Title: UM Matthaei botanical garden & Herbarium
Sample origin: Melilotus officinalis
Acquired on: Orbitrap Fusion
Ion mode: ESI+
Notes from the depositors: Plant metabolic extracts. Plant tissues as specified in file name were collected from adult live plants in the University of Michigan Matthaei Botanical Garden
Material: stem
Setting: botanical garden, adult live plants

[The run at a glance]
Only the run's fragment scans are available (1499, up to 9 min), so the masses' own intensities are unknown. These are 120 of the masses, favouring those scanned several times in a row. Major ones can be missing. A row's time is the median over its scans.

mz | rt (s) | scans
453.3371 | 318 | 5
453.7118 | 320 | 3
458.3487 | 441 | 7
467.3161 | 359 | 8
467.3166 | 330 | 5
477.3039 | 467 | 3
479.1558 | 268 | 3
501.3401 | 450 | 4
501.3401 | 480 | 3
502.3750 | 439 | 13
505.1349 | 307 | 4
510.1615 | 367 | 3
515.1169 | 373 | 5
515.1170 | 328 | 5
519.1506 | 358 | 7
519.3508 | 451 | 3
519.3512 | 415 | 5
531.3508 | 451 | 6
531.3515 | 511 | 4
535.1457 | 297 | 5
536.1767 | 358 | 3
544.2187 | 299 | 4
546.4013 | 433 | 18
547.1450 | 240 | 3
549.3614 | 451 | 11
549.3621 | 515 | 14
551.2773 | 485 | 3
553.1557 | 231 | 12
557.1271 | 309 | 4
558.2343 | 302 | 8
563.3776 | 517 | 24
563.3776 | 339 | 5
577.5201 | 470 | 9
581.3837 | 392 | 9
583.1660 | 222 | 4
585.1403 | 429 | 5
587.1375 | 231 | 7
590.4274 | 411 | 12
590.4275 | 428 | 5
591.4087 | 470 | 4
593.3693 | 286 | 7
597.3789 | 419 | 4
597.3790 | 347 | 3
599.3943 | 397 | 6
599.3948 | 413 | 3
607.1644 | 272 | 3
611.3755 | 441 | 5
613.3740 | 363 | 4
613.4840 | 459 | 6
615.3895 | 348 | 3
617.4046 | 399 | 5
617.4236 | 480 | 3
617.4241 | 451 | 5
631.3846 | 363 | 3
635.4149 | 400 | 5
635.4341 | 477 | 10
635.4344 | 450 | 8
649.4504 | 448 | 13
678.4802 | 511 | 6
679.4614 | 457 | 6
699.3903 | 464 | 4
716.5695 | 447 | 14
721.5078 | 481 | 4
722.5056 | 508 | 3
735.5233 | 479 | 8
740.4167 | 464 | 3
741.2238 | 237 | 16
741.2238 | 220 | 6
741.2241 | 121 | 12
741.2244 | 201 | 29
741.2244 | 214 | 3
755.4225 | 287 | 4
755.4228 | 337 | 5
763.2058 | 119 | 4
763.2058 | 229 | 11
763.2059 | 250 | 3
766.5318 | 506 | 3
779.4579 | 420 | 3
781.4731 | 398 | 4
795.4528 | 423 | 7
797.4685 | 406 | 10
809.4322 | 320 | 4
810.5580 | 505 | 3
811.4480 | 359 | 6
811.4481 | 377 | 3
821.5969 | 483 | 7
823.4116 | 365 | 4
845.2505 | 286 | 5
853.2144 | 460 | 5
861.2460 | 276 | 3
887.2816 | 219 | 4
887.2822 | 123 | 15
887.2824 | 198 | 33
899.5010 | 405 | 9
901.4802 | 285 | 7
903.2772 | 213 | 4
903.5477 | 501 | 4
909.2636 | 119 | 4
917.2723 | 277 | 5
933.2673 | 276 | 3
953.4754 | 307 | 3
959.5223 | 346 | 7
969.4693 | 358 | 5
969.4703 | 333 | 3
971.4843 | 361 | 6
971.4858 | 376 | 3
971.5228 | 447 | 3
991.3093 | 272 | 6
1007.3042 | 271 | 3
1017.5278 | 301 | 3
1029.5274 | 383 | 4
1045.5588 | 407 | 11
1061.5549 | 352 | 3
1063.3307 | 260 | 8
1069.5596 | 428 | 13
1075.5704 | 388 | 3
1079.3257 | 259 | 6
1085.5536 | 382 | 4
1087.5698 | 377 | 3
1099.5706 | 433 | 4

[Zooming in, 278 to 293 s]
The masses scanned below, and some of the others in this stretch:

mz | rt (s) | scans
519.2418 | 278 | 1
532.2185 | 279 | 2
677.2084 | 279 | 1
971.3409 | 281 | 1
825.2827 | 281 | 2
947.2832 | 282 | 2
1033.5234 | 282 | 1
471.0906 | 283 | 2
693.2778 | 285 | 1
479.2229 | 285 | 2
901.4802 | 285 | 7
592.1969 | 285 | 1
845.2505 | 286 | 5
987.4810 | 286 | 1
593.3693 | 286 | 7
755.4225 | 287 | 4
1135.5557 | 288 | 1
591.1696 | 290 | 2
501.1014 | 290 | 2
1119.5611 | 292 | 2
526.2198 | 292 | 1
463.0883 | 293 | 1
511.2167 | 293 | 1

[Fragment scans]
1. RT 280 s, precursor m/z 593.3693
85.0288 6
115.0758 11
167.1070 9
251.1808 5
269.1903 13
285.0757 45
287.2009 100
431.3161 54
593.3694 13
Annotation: Ion C33H53O9+, likely [M+H]+ of C33H52O9; structure open. Estimated probability 0.71. Likely class: Steroids and steroid derivatives.
Peak formulas, by exact mass:
- 85.0288 C4H5O2+
- 115.0758 C6H11O2+
- 167.1070 C10H15O2+
- 251.1808 C19H23+
- 269.1903 C19H25O+
- 285.0757 C16H13O5+
- 287.2009 C19H27O2+
- 431.3161 C27H43O4+
- 593.3694 precursor

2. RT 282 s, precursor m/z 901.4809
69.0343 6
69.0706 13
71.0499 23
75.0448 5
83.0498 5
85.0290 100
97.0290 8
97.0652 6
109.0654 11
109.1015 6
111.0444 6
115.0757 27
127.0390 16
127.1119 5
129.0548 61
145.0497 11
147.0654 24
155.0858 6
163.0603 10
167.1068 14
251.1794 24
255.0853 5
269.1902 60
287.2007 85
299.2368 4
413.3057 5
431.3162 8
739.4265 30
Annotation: Ion C45H73O18+, likely [M+H]+ of C45H72O18; structure open. Estimated probability 0.84. Likely class: Steroids and steroid derivatives.
Peak formulas, by exact mass:
- 69.0343 C4H5O+
- 69.0706 C5H9+
- 71.0499 C4H7O+
- 75.0448 C3H7O2+
- 83.0498 C5H7O+
- 85.0290 C4H5O2+
- 97.0290 C5H5O2+
- 97.0652 C6H9O+
- 109.0654 C7H9O+
- 109.1015 C8H13+
- 111.0444 C6H7O2+
- 115.0757 C6H11O2+
- 127.0390 C6H7O3+
- 127.1119 C8H15O+
- 129.0548 C6H9O3+
- 145.0497 C6H9O4+
- 147.0654 C6H11O4+
- 155.0858 C12H11+
- 163.0603 C6H11O5+
- 167.1068 C10H15O2+
- 251.1794 C19H23+
- 255.0853 C12H15O6+
- 269.1902 C19H25O+
- 287.2007 C19H27O2+
- 299.2368 C21H31O+
- 413.3057 C27H41O3+
- 431.3162 C27H43O4+
- 739.4265 C39H63O13+

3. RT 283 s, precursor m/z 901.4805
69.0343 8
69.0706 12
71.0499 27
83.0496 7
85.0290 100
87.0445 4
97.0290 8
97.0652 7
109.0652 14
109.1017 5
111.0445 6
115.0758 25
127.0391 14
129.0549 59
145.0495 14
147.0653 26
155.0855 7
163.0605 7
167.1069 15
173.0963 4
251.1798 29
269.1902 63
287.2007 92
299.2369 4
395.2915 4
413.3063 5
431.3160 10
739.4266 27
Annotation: Ion C45H73O18+, likely [M+H]+ of C45H72O18; structure open. Estimated probability 0.85. Likely class: Steroids and steroid derivatives.
Peak formulas, by exact mass:
- 69.0343 C4H5O+
- 69.0706 C5H9+
- 71.0499 C4H7O+
- 83.0496 C5H7O+
- 85.0290 C4H5O2+
- 87.0445 C4H7O2+
- 97.0290 C5H5O2+
- 97.0652 C6H9O+
- 109.0652 C7H9O+
- 109.1017 C8H13+
- 111.0445 C6H7O2+
- 115.0758 C6H11O2+
- 127.0391 C6H7O3+
- 129.0549 C6H9O3+
- 145.0495 C6H9O4+
- 147.0653 C6H11O4+
- 155.0855 C12H11+
- 163.0605 C6H11O5+
- 167.1069 C10H15O2+
- 173.0963 C12H13O+
- 251.1798 C19H23+
- 269.1902 C19H25O+
- 287.2007 C19H27O2+
- 299.2369 C21H31O+
- 413.3063 C27H41O3+
- 431.3160 C27H43O4+
- 739.4266 C39H63O13+

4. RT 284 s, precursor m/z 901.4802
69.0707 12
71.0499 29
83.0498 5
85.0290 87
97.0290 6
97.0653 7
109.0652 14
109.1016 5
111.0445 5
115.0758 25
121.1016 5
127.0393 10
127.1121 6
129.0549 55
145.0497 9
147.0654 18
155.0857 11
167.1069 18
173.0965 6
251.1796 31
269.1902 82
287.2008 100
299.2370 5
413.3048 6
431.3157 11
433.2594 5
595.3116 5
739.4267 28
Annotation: Ion C45H73O18+, likely [M+H]+ of C45H72O18; structure open. Estimated probability 0.85. Likely class: Steroids and steroid derivatives.
Peak formulas, by exact mass:
- 69.0707 C5H9+
- 71.0499 C4H7O+
- 83.0498 C5H7O+
- 85.0290 C4H5O2+
- 97.0290 C5H5O2+
- 97.0653 C6H9O+
- 109.0652 C7H9O+
- 109.1016 C8H13+
- 111.0445 C6H7O2+
- 115.0758 C6H11O2+
- 121.1016 C9H13+
- 127.0393 C6H7O3+
- 127.1121 C8H15O+
- 129.0549 C6H9O3+
- 145.0497 C6H9O4+
- 147.0654 C6H11O4+
- 155.0857 C12H11+
- 167.1069 C10H15O2+
- 173.0965 C12H13O+
- 251.1796 C19H23+
- 269.1902 C19H25O+
- 287.2008 C19H27O2+
- 299.2370 C21H31O+
- 413.3048 C27H41O3+
- 431.3157 C27H43O4+
- 433.2594 C25H37O6+
- 595.3116 C31H47O11+
- 739.4267 C39H63O13+

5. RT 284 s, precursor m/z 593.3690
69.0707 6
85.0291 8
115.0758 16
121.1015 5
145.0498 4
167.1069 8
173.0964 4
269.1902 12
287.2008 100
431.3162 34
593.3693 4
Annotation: Ion C33H53O9+, likely [M+H]+ of C33H52O9; structure open. Estimated probability 0.73. Likely class: Steroids and steroid derivatives.
Peak formulas, by exact mass:
- 69.0707 C5H9+
- 85.0291 C4H5O2+
- 115.0758 C6H11O2+
- 121.1015 C9H13+
- 145.0498 C6H9O4+
- 167.1069 C10H15O2+
- 173.0964 C12H13O+
- 269.1902 C19H25O+
- 287.2008 C19H27O2+
- 431.3162 C27H43O4+
- 593.3693 precursor

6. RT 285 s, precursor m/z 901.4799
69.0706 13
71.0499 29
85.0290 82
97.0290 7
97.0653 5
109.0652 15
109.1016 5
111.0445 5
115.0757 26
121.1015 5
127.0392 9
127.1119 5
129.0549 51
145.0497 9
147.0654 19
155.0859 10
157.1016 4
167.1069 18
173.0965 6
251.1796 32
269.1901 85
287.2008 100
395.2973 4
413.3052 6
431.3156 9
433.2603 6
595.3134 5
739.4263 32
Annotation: Ion C45H73O18+, likely [M+H]+ of C45H72O18; structure open. Estimated probability 0.85. Likely class: Steroids and steroid derivatives.
Peak formulas, by exact mass:
- 69.0706 C5H9+
- 71.0499 C4H7O+
- 85.0290 C4H5O2+
- 97.0290 C5H5O2+
- 97.0653 C6H9O+
- 109.0652 C7H9O+
- 109.1016 C8H13+
- 111.0445 C6H7O2+
- 115.0757 C6H11O2+
- 121.1015 C9H13+
- 127.0392 C6H7O3+
- 127.1119 C8H15O+
- 129.0549 C6H9O3+
- 145.0497 C6H9O4+
- 147.0654 C6H11O4+
- 155.0859 C12H11+
- 157.1016 C12H13+
- 167.1069 C10H15O2+
- 173.0965 C12H13O+
- 251.1796 C19H23+
- 269.1901 C19H25O+
- 287.2008 C19H27O2+
- 413.3052 C27H41O3+
- 431.3156 C27H43O4+
- 433.2603 C25H37O6+
- 595.3134 C31H47O11+
- 739.4263 C39H63O13+

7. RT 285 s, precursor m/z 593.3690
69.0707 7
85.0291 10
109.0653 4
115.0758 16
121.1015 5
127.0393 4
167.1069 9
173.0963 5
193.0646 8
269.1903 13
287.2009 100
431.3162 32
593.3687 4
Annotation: Ion C33H53O9+, likely [M+H]+ of C33H52O9; structure open. Estimated probability 0.72. Likely class: Steroids and steroid derivatives.
Peak formulas, by exact mass:
- 69.0707 C5H9+
- 85.0291 C4H5O2+
- 109.0653 C7H9O+
- 115.0758 C6H11O2+
- 121.1015 C9H13+
- 127.0393 C6H7O3+
- 167.1069 C10H15O2+
- 173.0963 C12H13O+
- 193.0646 C14H9O+
- 269.1903 C19H25O+
- 287.2009 C19H27O2+
- 431.3162 C27H43O4+
- 593.3687 precursor

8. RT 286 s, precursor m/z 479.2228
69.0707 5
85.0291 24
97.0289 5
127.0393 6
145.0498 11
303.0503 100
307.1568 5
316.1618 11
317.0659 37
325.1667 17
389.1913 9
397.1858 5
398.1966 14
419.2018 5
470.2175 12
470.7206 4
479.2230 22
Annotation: Small ions: 127.0393 C6H7O3+, 85.0291 C4H5O2+.

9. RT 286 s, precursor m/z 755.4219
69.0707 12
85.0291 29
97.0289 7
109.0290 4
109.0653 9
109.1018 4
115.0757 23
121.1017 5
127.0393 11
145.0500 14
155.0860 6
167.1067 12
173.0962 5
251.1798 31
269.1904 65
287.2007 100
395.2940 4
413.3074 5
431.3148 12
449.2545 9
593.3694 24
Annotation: Ion formula C39H63O14+; adduct and structure open. Estimated probability 1.00.
Peak formulas, by exact mass:
- 69.0707 C5H9+
- 85.0291 C4H5O2+
- 97.0289 C5H5O2+
- 109.0290 C6H5O2+
- 109.0653 C7H9O+
- 109.1018 C8H13+
- 115.0757 C6H11O2+
- 121.1017 C9H13+
- 127.0393 C6H7O3+
- 145.0500 C6H9O4+
- 155.0860 C12H11+
- 167.1067 C10H15O2+
- 173.0962 C12H13O+
- 251.1798 C19H23+
- 269.1904 C19H25O+
- 287.2007 C19H27O2+
- 395.2940 C27H39O2+
- 413.3074 C27H41O3+
- 431.3148 C27H43O4+
- 449.2545 C25H37O7+
- 593.3694 C33H53O9+

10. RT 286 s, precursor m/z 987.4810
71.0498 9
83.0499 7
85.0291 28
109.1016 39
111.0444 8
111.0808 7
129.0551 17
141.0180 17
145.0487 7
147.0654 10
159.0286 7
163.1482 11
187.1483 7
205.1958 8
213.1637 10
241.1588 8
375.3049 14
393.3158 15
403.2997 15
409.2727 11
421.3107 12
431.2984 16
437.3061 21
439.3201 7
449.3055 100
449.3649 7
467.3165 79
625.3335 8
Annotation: Ion C48H75O21+, likely [M+H]+ of C48H74O21; structure open. Estimated probability 0.91.
Peak formulas, by exact mass:
- 71.0498 C4H7O+
- 83.0499 C5H7O+
- 85.0291 C4H5O2+
- 109.1016 C8H13+
- 111.0444 C6H7O2+
- 111.0808 C7H11O+
- 129.0551 C6H9O3+
- 141.0180 C6H5O4+
- 145.0487 C6H9O4+
- 147.0654 C6H11O4+
- 159.0286 C6H7O5+
- 163.1482 C12H19+
- 187.1483 C14H19+
- 205.1958 C15H25+
- 213.1637 C16H21+
- 241.1588 C17H21O+
- 375.3049 C28H39+
- 393.3158 C28H41O+
- 403.2997 C29H39O+
- 409.2727 C27H37O3+
- 421.3107 C29H41O2+
- 437.3061 C29H41O3+
- 439.3201 C29H43O3+
- 449.3055 C30H41O3+
- 449.3649 C28H49O4+
- 467.3165 C30H43O4+

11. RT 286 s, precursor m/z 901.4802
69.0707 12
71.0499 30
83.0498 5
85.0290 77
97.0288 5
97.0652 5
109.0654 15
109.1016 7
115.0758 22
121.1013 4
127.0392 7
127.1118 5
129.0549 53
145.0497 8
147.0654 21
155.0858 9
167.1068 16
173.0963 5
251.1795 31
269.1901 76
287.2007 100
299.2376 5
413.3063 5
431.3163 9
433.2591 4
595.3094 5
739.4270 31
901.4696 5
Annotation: Ion C45H73O18+, likely [M+H]+ of C45H72O18; structure open. Estimated probability 0.85. Likely class: Steroids and steroid derivatives.
Peak formulas, by exact mass:
- 69.0707 C5H9+
- 71.0499 C4H7O+
- 83.0498 C5H7O+
- 85.0290 C4H5O2+
- 97.0288 C5H5O2+
- 97.0652 C6H9O+
- 109.0654 C7H9O+
- 109.1016 C8H13+
- 115.0758 C6H11O2+
- 121.1013 C9H13+
- 127.0392 C6H7O3+
- 127.1118 C8H15O+
- 129.0549 C6H9O3+
- 145.0497 C6H9O4+
- 147.0654 C6H11O4+
- 155.0858 C12H11+
- 167.1068 C10H15O2+
- 173.0963 C12H13O+
- 251.1795 C19H23+
- 269.1901 C19H25O+
- 287.2007 C19H27O2+
- 299.2376 C21H31O+
- 413.3063 C27H41O3+
- 431.3163 C27H43O4+
- 433.2591 C25H37O6+
- 595.3094 C31H47O11+
- 739.4270 C39H63O13+
- 901.4696 precursor

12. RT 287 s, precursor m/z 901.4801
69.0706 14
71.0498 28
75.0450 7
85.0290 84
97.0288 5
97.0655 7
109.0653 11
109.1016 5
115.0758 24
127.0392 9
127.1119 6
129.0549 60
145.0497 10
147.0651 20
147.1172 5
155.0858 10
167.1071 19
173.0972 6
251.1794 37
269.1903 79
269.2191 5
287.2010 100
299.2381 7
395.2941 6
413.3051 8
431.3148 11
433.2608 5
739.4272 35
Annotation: Ion C45H73O18+, likely [M+H]+ of C45H72O18; structure open. Estimated probability 0.84. Likely class: Steroids and steroid derivatives.
Peak formulas, by exact mass:
- 69.0706 C5H9+
- 71.0498 C4H7O+
- 75.0450 C3H7O2+
- 85.0290 C4H5O2+
- 97.0288 C5H5O2+
- 97.0655 C6H9O+
- 109.0653 C7H9O+
- 109.1016 C8H13+
- 115.0758 C6H11O2+
- 127.0392 C6H7O3+
- 127.1119 C8H15O+
- 129.0549 C6H9O3+
- 145.0497 C6H9O4+
- 147.0651 C6H11O4+
- 147.1172 C11H15+
- 155.0858 C12H11+
- 167.1071 C10H15O2+
- 173.0972 C12H13O+
- 251.1794 C19H23+
- 269.1903 C19H25O+
- 287.2010 C19H27O2+
- 299.2381 C21H31O+
- 395.2941 C27H39O2+
- 413.3051 C27H41O3+
- 431.3148 C27H43O4+
- 433.2608 C25H37O6+
- 739.4272 C39H63O13+

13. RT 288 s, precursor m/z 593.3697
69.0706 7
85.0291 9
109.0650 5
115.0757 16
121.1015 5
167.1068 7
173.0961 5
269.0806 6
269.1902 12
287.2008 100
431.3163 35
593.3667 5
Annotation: Ion C33H53O9+, likely [M+H]+ of C33H52O9; structure open. Estimated probability 0.73. Likely class: Steroids and steroid derivatives.
Peak formulas, by exact mass:
- 69.0706 C5H9+
- 85.0291 C4H5O2+
- 109.0650 C7H9O+
- 115.0757 C6H11O2+
- 121.1015 C9H13+
- 167.1068 C10H15O2+
- 173.0961 C12H13O+
- 269.0806 C16H13O4+
- 269.1902 C19H25O+
- 287.2008 C19H27O2+
- 431.3163 C27H43O4+
- 593.3667 precursor

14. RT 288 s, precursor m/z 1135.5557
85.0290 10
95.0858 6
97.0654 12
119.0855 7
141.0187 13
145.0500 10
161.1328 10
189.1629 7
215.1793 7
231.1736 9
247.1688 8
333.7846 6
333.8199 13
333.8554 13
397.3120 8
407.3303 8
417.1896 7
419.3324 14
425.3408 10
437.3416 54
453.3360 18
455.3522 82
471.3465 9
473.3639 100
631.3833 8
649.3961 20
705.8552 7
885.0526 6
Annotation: Ion C54H87O25+, likely [M+H]+ of C54H86O25; structure open. Estimated probability 0.70.
Peak formulas, by exact mass:
- 85.0290 C4H5O2+
- 95.0858 C7H11+
- 97.0654 C6H9O+
- 119.0855 C9H11+
- 141.0187 C6H5O4+
- 145.0500 C6H9O4+
- 161.1328 C12H17+
- 215.1793 C16H23+
- 231.1736 C16H23O+
- 247.1688 C16H23O2+
- 397.3120 C27H41O2+
- 407.3303 C29H43O+
- 417.1896 C23H29O7+
- 419.3324 C30H43O+
- 425.3408 C29H45O2+
- 437.3416 C30H45O2+
- 453.3360 C30H45O3+
- 455.3522 C30H47O3+
- 471.3465 C30H47O4+
- 473.3639 C30H49O4+
- 631.3833 C36H55O9+
- 649.3961 C36H57O10+

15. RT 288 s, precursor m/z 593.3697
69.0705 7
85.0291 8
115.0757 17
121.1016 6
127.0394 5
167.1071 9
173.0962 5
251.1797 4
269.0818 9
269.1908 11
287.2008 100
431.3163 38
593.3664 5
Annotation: Ion C33H53O9+, likely [M+H]+ of C33H52O9; structure open. Estimated probability 0.72. Likely class: Steroids and steroid derivatives.
Peak formulas, by exact mass:
- 69.0705 C5H9+
- 85.0291 C4H5O2+
- 115.0757 C6H11O2+
- 121.1016 C9H13+
- 127.0394 C6H7O3+
- 167.1071 C10H15O2+
- 173.0962 C12H13O+
- 251.1797 C19H23+
- 269.0818 C16H13O4+
- 269.1908 C19H25O+
- 287.2008 C19H27O2+
- 431.3163 C27H43O4+
- 593.3664 precursor

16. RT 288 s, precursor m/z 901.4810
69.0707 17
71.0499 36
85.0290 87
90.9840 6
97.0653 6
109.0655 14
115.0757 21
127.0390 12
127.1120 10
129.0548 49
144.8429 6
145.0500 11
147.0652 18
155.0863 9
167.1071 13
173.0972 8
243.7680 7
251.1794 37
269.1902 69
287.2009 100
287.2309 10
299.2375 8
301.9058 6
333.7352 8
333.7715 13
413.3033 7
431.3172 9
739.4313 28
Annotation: Ion C45H73O18+, likely [M+H]+ of C45H72O18; structure open. Estimated probability 0.83. Likely class: Steroids and steroid derivatives.
Peak formulas, by exact mass:
- 69.0707 C5H9+
- 71.0499 C4H7O+
- 85.0290 C4H5O2+
- 97.0653 C6H9O+
- 109.0655 C7H9O+
- 115.0757 C6H11O2+
- 127.0390 C6H7O3+
- 127.1120 C8H15O+
- 129.0548 C6H9O3+
- 145.0500 C6H9O4+
- 147.0652 C6H11O4+
- 155.0863 C12H11+
- 167.1071 C10H15O2+
- 173.0972 C12H13O+
- 251.1794 C19H23+
- 269.1902 C19H25O+
- 287.2009 C19H27O2+
- 299.2375 C21H31O+
- 413.3033 C27H41O3+
- 431.3172 C27H43O4+

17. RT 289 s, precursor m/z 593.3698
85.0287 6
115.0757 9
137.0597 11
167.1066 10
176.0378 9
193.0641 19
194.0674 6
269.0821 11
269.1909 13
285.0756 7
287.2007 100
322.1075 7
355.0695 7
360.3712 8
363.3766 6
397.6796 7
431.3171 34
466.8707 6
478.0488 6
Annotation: Ion formula probably C33H53O9+. Estimated probability 0.53.
Peak formulas, by exact mass:
- 85.0287 C4H5O2+
- 115.0757 C6H11O2+
- 137.0597 C8H9O2+
- 167.1066 C10H15O2+
- 193.0641 C14H9O+
- 269.0821 C16H13O4+
- 269.1909 C19H25O+
- 285.0756 C16H13O5+
- 287.2007 C19H27O2+
- 431.3171 C27H43O4+
Structure candidates, most likely first:
- 9% CC(CCC1(O)OC2CC3C4CC=C5CC(O)CC(O)C5(C)C4CCC3(C)C2C1C)COC1OC(CO)C(O)C(O)C1O as [M+H-H2O]+
- 4% Agavoside A, CC1CCC2(OC1)OC1CC3C4CCC5CC(OC6OC(CO)C(O)C(O)C6O)CCC5(C)C4CC(=O)C3(C)C1C2C as [M+H]+
- 87% something else

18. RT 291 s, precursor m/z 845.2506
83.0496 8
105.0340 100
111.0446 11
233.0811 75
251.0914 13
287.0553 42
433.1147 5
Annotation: Ion formula C40H45O20+; adduct and structure open. Estimated probability 0.99. Likely class: Flavonoids.
Peak formulas, by exact mass:
- 83.0496 C5H7O+
- 105.0340 C7H5O+
- 111.0446 C6H7O2+
- 233.0811 C13H13O4+
- 251.0914 C13H15O5+
- 287.0553 C15H11O6+
- 433.1147 C21H21O10+

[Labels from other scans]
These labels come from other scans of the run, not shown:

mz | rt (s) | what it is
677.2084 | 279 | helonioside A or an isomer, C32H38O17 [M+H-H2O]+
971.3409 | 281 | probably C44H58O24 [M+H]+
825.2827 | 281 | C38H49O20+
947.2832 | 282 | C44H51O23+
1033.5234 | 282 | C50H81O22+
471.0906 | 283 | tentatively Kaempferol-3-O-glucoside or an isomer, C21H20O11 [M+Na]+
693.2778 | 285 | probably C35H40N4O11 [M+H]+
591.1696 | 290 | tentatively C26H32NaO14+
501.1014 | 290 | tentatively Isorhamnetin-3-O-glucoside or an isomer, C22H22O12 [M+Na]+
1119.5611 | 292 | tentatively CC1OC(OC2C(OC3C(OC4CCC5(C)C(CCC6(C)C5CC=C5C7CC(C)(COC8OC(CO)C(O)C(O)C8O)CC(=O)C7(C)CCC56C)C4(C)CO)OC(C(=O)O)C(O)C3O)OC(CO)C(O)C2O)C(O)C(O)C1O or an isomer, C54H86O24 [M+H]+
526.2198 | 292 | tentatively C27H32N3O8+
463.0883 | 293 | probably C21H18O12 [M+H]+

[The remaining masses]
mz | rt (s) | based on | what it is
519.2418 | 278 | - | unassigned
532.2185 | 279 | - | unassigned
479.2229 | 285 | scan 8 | unassigned
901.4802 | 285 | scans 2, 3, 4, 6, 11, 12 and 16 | probably C45H72O18 [M+H]+
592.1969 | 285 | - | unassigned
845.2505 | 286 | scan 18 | C40H45O20+
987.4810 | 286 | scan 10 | probably C48H74O21 [M+H]+
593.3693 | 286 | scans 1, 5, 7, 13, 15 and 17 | probably C33H52O9 [M+H]+
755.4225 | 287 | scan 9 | C39H63O14+
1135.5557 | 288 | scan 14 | probably C54H86O25 [M+H]+
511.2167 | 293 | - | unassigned